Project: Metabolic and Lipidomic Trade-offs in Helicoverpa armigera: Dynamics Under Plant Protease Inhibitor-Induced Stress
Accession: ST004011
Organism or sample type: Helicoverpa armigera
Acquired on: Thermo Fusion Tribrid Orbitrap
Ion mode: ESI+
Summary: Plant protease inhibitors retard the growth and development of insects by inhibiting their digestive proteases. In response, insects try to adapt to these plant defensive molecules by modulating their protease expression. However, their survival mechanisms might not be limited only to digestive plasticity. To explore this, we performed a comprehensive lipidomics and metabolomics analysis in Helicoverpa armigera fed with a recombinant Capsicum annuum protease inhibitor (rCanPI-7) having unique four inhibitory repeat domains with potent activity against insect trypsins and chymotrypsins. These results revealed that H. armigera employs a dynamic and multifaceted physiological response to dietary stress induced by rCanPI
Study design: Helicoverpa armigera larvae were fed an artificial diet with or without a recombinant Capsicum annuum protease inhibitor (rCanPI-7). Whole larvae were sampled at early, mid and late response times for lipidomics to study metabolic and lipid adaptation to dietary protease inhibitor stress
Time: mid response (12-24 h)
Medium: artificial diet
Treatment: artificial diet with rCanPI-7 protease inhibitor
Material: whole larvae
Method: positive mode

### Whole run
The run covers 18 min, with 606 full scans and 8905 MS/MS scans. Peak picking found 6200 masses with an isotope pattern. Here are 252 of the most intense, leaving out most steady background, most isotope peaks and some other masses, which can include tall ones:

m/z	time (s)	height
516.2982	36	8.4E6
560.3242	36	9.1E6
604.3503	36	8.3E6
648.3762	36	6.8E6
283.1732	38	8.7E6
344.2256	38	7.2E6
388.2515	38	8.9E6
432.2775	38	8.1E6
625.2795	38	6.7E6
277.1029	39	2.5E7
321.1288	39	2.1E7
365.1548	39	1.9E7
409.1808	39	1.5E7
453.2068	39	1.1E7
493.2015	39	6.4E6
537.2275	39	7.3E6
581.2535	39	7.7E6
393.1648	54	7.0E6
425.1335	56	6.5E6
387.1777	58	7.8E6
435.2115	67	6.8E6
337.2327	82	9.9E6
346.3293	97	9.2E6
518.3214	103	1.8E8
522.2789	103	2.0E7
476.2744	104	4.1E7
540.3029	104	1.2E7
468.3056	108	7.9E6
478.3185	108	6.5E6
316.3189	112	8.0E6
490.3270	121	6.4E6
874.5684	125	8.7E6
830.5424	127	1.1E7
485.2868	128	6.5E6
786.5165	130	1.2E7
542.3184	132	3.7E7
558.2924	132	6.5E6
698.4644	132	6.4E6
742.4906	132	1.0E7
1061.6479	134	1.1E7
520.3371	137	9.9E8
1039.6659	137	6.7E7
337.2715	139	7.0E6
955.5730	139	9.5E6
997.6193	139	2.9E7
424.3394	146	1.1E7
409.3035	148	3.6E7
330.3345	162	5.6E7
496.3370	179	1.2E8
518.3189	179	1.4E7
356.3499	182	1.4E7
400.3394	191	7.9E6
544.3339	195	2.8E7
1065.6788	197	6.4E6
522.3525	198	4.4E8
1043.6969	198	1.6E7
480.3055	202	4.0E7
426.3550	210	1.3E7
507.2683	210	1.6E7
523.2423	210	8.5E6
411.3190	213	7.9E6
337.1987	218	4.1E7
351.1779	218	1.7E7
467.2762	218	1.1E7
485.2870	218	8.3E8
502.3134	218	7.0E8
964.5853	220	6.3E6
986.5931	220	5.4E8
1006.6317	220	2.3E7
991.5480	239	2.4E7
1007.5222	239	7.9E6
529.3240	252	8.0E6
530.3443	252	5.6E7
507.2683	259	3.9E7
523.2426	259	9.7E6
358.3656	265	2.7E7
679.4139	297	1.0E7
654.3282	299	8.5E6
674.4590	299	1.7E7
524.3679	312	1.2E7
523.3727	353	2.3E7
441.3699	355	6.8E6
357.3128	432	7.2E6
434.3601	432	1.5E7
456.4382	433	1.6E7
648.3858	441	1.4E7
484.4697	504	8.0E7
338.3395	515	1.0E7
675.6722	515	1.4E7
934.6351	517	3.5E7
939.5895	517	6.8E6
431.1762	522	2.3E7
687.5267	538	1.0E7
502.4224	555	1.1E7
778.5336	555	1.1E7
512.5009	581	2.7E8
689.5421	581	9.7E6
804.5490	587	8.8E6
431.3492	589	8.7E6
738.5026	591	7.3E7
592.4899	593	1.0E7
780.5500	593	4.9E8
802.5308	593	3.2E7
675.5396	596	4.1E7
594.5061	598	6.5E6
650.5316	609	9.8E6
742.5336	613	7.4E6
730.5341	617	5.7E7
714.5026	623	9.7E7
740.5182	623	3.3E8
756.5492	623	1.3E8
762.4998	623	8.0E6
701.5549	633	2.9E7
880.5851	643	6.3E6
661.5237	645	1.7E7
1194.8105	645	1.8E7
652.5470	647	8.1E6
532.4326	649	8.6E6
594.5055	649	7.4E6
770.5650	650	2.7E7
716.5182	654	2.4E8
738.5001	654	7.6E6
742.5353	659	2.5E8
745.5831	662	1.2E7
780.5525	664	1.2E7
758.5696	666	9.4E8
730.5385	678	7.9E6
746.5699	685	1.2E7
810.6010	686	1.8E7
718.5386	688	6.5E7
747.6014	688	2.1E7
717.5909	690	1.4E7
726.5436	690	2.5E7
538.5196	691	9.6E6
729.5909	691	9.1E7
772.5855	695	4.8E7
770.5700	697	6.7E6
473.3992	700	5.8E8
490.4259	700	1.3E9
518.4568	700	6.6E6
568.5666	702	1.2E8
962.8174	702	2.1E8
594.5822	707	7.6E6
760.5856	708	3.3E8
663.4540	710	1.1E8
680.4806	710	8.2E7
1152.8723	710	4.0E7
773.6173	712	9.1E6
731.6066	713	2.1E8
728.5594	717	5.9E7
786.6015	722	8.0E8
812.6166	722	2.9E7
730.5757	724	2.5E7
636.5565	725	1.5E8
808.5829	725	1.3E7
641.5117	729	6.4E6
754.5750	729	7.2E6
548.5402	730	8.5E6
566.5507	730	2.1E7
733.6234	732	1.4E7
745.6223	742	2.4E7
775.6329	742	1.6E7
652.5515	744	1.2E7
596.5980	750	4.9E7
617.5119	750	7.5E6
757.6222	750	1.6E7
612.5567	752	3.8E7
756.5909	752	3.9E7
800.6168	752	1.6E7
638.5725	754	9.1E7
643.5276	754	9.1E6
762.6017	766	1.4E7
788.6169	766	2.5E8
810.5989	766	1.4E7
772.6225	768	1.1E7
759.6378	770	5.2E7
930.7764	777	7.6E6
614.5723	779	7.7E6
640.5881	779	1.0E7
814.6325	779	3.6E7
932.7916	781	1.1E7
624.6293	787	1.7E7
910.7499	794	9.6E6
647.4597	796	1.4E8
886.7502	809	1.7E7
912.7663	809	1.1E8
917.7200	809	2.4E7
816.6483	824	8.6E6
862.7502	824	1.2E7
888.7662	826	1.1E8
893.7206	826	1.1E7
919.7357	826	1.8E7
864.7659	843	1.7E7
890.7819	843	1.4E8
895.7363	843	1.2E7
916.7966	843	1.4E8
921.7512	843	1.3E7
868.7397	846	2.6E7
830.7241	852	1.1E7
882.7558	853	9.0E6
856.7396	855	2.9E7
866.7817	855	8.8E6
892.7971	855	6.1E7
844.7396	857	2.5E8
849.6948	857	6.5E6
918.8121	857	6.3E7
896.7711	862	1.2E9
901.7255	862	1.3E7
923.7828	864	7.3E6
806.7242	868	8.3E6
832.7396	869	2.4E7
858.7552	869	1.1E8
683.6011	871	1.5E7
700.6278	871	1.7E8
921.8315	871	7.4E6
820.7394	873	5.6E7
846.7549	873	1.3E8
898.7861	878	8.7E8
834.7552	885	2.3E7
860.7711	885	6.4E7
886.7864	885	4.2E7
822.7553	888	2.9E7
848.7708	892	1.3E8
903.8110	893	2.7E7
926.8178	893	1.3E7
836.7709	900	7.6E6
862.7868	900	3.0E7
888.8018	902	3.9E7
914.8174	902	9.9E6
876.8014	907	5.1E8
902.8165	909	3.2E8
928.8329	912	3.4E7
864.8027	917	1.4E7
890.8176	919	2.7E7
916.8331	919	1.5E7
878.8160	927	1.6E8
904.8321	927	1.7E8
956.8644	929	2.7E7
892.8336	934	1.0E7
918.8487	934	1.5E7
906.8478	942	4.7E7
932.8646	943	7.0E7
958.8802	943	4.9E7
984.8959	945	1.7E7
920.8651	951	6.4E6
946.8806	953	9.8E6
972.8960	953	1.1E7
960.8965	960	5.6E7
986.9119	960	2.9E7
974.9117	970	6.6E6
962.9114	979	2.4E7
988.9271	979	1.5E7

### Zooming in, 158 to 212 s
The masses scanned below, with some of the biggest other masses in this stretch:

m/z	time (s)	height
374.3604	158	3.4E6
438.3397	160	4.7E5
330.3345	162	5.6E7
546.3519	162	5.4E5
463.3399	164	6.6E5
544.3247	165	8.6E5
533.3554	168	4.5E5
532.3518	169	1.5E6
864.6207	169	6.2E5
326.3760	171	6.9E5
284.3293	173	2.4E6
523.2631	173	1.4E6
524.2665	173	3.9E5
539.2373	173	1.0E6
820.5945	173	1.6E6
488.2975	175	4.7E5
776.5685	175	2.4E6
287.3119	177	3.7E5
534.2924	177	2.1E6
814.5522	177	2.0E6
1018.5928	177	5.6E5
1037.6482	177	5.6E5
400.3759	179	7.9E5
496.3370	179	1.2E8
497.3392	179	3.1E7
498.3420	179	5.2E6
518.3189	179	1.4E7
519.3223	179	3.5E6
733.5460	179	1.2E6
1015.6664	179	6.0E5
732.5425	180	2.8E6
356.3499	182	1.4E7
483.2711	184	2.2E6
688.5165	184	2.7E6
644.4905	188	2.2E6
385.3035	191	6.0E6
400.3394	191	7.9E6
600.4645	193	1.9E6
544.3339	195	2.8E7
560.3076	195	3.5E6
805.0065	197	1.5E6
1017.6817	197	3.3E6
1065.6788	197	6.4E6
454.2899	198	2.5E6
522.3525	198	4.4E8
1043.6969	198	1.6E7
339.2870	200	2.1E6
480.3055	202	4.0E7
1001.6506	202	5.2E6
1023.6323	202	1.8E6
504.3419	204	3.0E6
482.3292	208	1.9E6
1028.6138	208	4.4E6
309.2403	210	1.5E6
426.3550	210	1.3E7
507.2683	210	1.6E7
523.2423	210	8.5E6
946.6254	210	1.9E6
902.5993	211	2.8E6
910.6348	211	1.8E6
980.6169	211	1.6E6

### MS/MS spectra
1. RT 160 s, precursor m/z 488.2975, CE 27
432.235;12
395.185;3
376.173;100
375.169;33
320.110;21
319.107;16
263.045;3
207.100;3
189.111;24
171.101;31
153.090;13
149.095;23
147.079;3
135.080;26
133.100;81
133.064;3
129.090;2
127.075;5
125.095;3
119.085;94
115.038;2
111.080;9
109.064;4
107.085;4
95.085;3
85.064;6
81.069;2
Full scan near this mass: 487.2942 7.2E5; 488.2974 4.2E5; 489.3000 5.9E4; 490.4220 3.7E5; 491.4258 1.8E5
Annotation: Likely formula C29H43O4P ([M+H]+, ion C29H44O4P+). What was isolated is the M+1 isotope of that ion.

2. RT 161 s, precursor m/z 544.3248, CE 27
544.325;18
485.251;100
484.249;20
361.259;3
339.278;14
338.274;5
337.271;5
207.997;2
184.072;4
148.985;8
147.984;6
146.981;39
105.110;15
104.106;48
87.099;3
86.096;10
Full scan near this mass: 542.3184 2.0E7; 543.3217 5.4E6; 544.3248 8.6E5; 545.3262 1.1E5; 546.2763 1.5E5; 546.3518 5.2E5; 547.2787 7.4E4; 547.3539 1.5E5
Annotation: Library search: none. No confident formula. Losses from the precursor: C3H9N to 485.251. By mass alone: 104.106 C5H14NO+, 86.096 C5H12N+. Possible markers: 104.106 (choline).

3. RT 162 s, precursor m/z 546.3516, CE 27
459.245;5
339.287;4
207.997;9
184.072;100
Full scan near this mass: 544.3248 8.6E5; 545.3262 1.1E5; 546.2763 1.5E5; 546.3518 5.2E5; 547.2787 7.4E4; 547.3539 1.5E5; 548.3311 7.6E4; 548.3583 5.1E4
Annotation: Fragments: 459.245 C23H40O7P+, 339.287 C21H39O3+, 184.072 C5H15NO4P+. Likely formula C28H52NO7P ([M+H]+, ion C28H53NO7P+). Likely class: Glycerophospholipids.

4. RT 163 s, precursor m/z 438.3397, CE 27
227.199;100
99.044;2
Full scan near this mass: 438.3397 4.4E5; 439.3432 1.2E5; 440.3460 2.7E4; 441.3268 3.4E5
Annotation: Likely CCCCCCCCCCCC(=O)OCCOCCOCCOCCOCCO or a close isomer (C22H44O7, [M+NH4]+). Likely class: Fatty Acyls.

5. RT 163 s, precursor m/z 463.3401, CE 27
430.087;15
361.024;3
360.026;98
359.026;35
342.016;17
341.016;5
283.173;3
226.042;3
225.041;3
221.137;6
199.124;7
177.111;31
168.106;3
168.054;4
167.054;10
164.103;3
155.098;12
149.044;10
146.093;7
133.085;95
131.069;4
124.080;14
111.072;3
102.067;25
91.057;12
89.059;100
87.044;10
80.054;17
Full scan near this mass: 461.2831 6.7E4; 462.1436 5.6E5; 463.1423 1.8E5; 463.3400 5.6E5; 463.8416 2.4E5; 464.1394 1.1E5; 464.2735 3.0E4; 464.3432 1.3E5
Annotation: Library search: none. No confident formula. By mass alone: 89.059 C4H9O2+, 87.044 C4H7O2+. Possible markers: 89.059 (polyethylene glycol unit).

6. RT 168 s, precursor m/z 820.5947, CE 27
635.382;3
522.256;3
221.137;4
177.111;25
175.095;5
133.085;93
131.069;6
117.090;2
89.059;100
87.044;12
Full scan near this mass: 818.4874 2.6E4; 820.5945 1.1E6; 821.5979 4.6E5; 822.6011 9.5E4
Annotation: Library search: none. No confident formula. By mass alone: 89.059 C4H9O2+, 87.044 C4H7O2+. Possible markers: 89.059 (polyethylene glycol unit).

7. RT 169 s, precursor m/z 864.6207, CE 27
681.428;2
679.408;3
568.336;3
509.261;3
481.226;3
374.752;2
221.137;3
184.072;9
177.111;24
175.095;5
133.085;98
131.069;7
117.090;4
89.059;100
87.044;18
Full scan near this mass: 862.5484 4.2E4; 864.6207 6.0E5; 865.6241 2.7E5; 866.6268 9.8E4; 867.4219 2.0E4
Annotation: Fragment formulas: 177.111 C8H17O4+, 133.085 C6H13O3+, 89.059 C4H9O2+, 87.044 C4H7O2+. Tentatively CCCCCCCCCCCCOCCOCCOCCOCCOCCOCCOCCOCCOCCOCCOCCOCCOCCOCCOCCO or a related isomer (C42H86O16, [M+NH4]+).

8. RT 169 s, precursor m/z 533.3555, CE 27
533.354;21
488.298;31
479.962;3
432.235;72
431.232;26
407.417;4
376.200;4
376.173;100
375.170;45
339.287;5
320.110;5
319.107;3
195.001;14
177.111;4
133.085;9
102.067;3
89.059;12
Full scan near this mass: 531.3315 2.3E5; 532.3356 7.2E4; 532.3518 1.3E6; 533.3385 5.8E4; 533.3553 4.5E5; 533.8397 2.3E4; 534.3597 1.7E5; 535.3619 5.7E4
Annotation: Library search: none. No confident formula. Losses from the precursor: C2H7N to 488.298. By mass alone: 89.059 C4H9O2+.

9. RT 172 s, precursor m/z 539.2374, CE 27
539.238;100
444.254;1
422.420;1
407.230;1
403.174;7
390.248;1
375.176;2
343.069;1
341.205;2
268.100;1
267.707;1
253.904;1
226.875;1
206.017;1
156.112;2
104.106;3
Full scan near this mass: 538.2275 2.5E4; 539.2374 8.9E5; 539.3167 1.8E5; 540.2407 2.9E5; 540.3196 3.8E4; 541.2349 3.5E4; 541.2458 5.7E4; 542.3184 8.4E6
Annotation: Ion formula probably C29H40KO7+. Another ion of the same compound would help confirm this.

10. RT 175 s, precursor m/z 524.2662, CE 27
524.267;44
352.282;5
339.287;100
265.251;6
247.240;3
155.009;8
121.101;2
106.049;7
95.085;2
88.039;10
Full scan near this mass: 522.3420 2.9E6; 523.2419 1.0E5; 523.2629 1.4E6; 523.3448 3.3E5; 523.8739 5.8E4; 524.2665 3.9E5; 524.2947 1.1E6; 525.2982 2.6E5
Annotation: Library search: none. No confident formula. By mass alone: 106.049 C3H8NO3+, 88.039 C3H6NO2+. The spectrum may be mixed.

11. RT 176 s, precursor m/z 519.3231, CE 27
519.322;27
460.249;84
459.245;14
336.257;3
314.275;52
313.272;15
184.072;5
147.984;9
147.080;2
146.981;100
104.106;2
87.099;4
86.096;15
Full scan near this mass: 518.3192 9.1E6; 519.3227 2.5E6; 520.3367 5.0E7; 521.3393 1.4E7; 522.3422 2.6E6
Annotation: Tentatively the lipid LPC 16:0 (C24H50NO7P, [M+Na]+). What was isolated is the M+1 isotope of that ion.

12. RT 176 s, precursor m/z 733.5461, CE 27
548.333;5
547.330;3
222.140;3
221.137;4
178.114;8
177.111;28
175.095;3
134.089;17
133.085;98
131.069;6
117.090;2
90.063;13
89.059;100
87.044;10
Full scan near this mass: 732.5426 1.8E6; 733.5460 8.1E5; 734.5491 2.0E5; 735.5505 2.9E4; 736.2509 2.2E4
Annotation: Likely formula C36H74O13 ([M+NH4]+, ion C36H78NO13+). What was isolated is the M+1 isotope of that ion.

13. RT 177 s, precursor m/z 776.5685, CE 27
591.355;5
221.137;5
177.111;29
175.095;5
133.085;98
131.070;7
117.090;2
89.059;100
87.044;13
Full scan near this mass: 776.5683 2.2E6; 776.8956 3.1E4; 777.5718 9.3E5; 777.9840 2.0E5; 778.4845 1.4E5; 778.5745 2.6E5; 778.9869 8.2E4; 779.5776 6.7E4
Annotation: Ion formula probably C38H82NO14+. Likely class: Organooxygen compounds.
Structure candidates for C38H78O14 [M+NH4]+, most likely first: CCCCCCCCCCCCOCCOCCOCCOCCOCCOCCOCCOCCOCCOCCOCCOCCOCCO: 0.42; other: 0.58

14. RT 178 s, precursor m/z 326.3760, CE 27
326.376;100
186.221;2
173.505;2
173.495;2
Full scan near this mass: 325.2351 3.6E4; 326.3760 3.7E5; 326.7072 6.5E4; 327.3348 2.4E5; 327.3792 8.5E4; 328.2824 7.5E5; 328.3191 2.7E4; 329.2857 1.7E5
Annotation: Composition C22H48N+; not identified further. This scan alone may not settle the call.

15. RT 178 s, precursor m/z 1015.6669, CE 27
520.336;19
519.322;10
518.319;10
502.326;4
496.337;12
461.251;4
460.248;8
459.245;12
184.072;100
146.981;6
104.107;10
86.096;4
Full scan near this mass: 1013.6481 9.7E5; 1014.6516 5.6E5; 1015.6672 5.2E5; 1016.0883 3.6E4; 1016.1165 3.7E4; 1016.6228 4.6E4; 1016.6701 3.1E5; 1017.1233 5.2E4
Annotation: Ion formula probably C48H100N2NaO14P2+. What was isolated is the M+2 isotope of that ion.

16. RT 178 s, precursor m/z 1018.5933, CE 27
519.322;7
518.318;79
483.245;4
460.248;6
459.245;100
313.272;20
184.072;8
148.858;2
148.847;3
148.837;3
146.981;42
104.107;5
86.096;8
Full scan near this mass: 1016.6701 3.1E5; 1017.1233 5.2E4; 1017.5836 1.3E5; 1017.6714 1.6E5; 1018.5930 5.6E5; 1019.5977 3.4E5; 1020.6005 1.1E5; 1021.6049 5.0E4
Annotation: Likely formula C29H40O7 ([2M+NH4]+, ion C58H84NO14+). Another ion of the same compound would help confirm this.

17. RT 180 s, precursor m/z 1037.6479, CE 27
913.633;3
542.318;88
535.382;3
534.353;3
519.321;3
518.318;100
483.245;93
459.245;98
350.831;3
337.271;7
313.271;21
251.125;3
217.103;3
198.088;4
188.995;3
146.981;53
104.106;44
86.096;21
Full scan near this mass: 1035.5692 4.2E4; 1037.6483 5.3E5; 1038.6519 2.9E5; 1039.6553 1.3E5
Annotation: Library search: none. No confident formula. By mass alone: 104.106 C5H14NO+, 86.096 C5H12N+. Possible markers: 104.106 (choline), 86.096 (leucine or isoleucine immonium).

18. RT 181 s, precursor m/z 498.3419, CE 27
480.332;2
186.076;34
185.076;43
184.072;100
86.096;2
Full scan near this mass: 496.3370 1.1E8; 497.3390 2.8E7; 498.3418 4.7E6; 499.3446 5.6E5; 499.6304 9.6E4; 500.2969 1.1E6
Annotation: Ion formula probably C24H51NO7P+. What was isolated is the M+2 isotope of that ion.

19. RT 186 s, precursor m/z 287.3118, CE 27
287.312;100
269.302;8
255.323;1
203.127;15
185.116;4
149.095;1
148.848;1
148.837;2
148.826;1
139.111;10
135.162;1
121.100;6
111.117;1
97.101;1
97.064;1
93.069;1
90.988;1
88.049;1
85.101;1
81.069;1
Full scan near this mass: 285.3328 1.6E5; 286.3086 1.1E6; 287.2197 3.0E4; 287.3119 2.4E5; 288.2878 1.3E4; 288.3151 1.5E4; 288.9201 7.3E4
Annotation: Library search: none. No confident formula. By mass alone: 85.101 C6H13+, 81.069 C6H9+.

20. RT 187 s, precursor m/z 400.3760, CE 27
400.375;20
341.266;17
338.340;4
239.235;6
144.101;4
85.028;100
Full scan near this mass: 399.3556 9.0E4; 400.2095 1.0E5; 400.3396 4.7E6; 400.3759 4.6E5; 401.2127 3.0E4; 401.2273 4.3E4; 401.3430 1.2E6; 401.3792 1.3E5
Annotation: Ion formula probably C24H50NO3+. This scan alone may not settle the call. The spectrum may be mixed.

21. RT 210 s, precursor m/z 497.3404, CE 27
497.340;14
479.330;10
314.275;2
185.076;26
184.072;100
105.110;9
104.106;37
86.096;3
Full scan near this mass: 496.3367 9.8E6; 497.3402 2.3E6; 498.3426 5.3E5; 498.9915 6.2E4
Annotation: Composition C24H51NO7P+; not identified further. Likely class: Glycerophospholipids. What was isolated is the M+1 isotope of that ion.

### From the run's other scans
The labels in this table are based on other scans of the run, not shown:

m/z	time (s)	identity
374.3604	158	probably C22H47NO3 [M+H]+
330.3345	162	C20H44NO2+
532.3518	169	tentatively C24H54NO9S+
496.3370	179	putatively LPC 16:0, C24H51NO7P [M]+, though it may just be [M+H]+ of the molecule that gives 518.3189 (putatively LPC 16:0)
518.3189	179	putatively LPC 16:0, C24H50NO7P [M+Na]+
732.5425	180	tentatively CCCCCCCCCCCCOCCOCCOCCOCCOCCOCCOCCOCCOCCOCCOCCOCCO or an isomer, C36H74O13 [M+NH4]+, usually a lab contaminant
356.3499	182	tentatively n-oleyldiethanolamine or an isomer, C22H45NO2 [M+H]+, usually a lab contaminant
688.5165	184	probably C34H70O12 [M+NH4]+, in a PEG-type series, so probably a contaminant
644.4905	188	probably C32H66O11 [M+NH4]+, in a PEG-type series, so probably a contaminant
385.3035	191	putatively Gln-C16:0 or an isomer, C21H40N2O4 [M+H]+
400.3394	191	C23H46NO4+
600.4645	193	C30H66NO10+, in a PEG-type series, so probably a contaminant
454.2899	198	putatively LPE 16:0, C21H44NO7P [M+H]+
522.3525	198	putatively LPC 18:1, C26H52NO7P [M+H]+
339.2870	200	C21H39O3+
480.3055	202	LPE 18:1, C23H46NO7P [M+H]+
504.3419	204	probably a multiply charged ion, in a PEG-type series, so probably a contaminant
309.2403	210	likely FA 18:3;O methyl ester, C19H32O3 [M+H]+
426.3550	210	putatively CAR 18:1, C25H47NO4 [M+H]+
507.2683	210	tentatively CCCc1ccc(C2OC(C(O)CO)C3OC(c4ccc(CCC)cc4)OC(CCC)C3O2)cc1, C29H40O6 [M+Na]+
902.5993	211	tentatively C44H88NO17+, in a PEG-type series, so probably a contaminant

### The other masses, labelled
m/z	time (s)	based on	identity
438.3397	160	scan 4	likely CCCCCCCCCCCC(=O)OCCOCCOCCOCCOCCO or an isomer, C22H44O7 [M+NH4]+, usually a lab contaminant
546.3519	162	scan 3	probably C28H52NO7P [M+H]+
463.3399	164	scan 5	unlabelled
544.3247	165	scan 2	unlabelled
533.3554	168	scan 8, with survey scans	probably an isotope peak of 532.3518
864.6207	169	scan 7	tentatively CCCCCCCCCCCCOCCOCCOCCOCCOCCOCCOCCOCCOCCOCCOCCOCCOCCOCCOCCO or an isomer, C42H86O16 [M+NH4]+, usually a lab contaminant
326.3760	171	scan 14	probably C22H48N+
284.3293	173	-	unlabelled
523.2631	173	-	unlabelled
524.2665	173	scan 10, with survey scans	probably an isotope peak of 523.2631
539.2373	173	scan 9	tentatively C29H40KO7+
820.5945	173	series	probably a PEG-type polymer or detergent, in a series with steps of C2H4O
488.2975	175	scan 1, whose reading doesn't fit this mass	unlabelled
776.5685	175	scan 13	tentatively C38H82NO14+, in a PEG-type series, so probably a contaminant
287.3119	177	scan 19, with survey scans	probably an isotope peak of 286.3085
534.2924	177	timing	probably [M+K]+ of the molecule that gives 518.3189 (putatively LPC 16:0)
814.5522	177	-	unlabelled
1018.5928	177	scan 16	probably C29H40O7 [2M+NH4]+
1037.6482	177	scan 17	unlabelled
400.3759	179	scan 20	tentatively C24H50NO3+ (the spectrum may be mixed)
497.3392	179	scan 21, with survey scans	probably an isotope peak of 496.3370
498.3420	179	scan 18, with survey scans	probably an isotope peak of 496.3370
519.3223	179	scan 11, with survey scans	probably an isotope peak of 518.3189
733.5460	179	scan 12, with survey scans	probably an isotope peak of 732.5425
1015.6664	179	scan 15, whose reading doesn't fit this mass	unlabelled
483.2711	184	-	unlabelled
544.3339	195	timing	probably [M+Na]+ of the molecule that gives 522.3525 (putatively LPC 18:1)
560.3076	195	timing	probably [M+K]+ of the molecule that gives 522.3525 (putatively LPC 18:1)
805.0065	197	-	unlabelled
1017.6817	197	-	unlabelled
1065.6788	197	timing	probably [2M+Na]+ of the molecule that gives 522.3525 (putatively LPC 18:1)
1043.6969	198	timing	probably [2M+H]+ of the molecule that gives 522.3525 (putatively LPC 18:1)
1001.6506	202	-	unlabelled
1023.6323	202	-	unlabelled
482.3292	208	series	probably a PEG-type polymer or detergent, in a series with steps of C2H4O
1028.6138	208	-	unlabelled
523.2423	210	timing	probably [M+K]+ of the molecule that gives 507.2683 (C29H40O6)
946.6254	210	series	probably a PEG-type polymer or detergent, in a series with steps of C2H4O
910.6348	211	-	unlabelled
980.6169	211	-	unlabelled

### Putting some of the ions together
- At 179 s, 2 masses probably come from one molecule, putatively LPC 16:0 (C24H50NO7P): 518.3189 [M+Na]+ and 534.2924 [M+K]+.
- At 198 s, 5 masses probably come from one molecule, putatively LPC 18:1 (C26H52NO7P): 522.3525 [M+H]+, 544.3339 [M+Na]+, 560.3076 [M+K]+, 1043.6969 [2M+H]+ and 1065.6788 [2M+Na]+.
- At 210 s, 2 masses probably come from one molecule, tentatively CCCc1ccc(C2OC(C(O)CO)C3OC(c4ccc(CCC)cc4)OC(CCC)C3O2)cc1 (C29H40O6): 507.2683 [M+Na]+ and 523.2423 [M+K]+.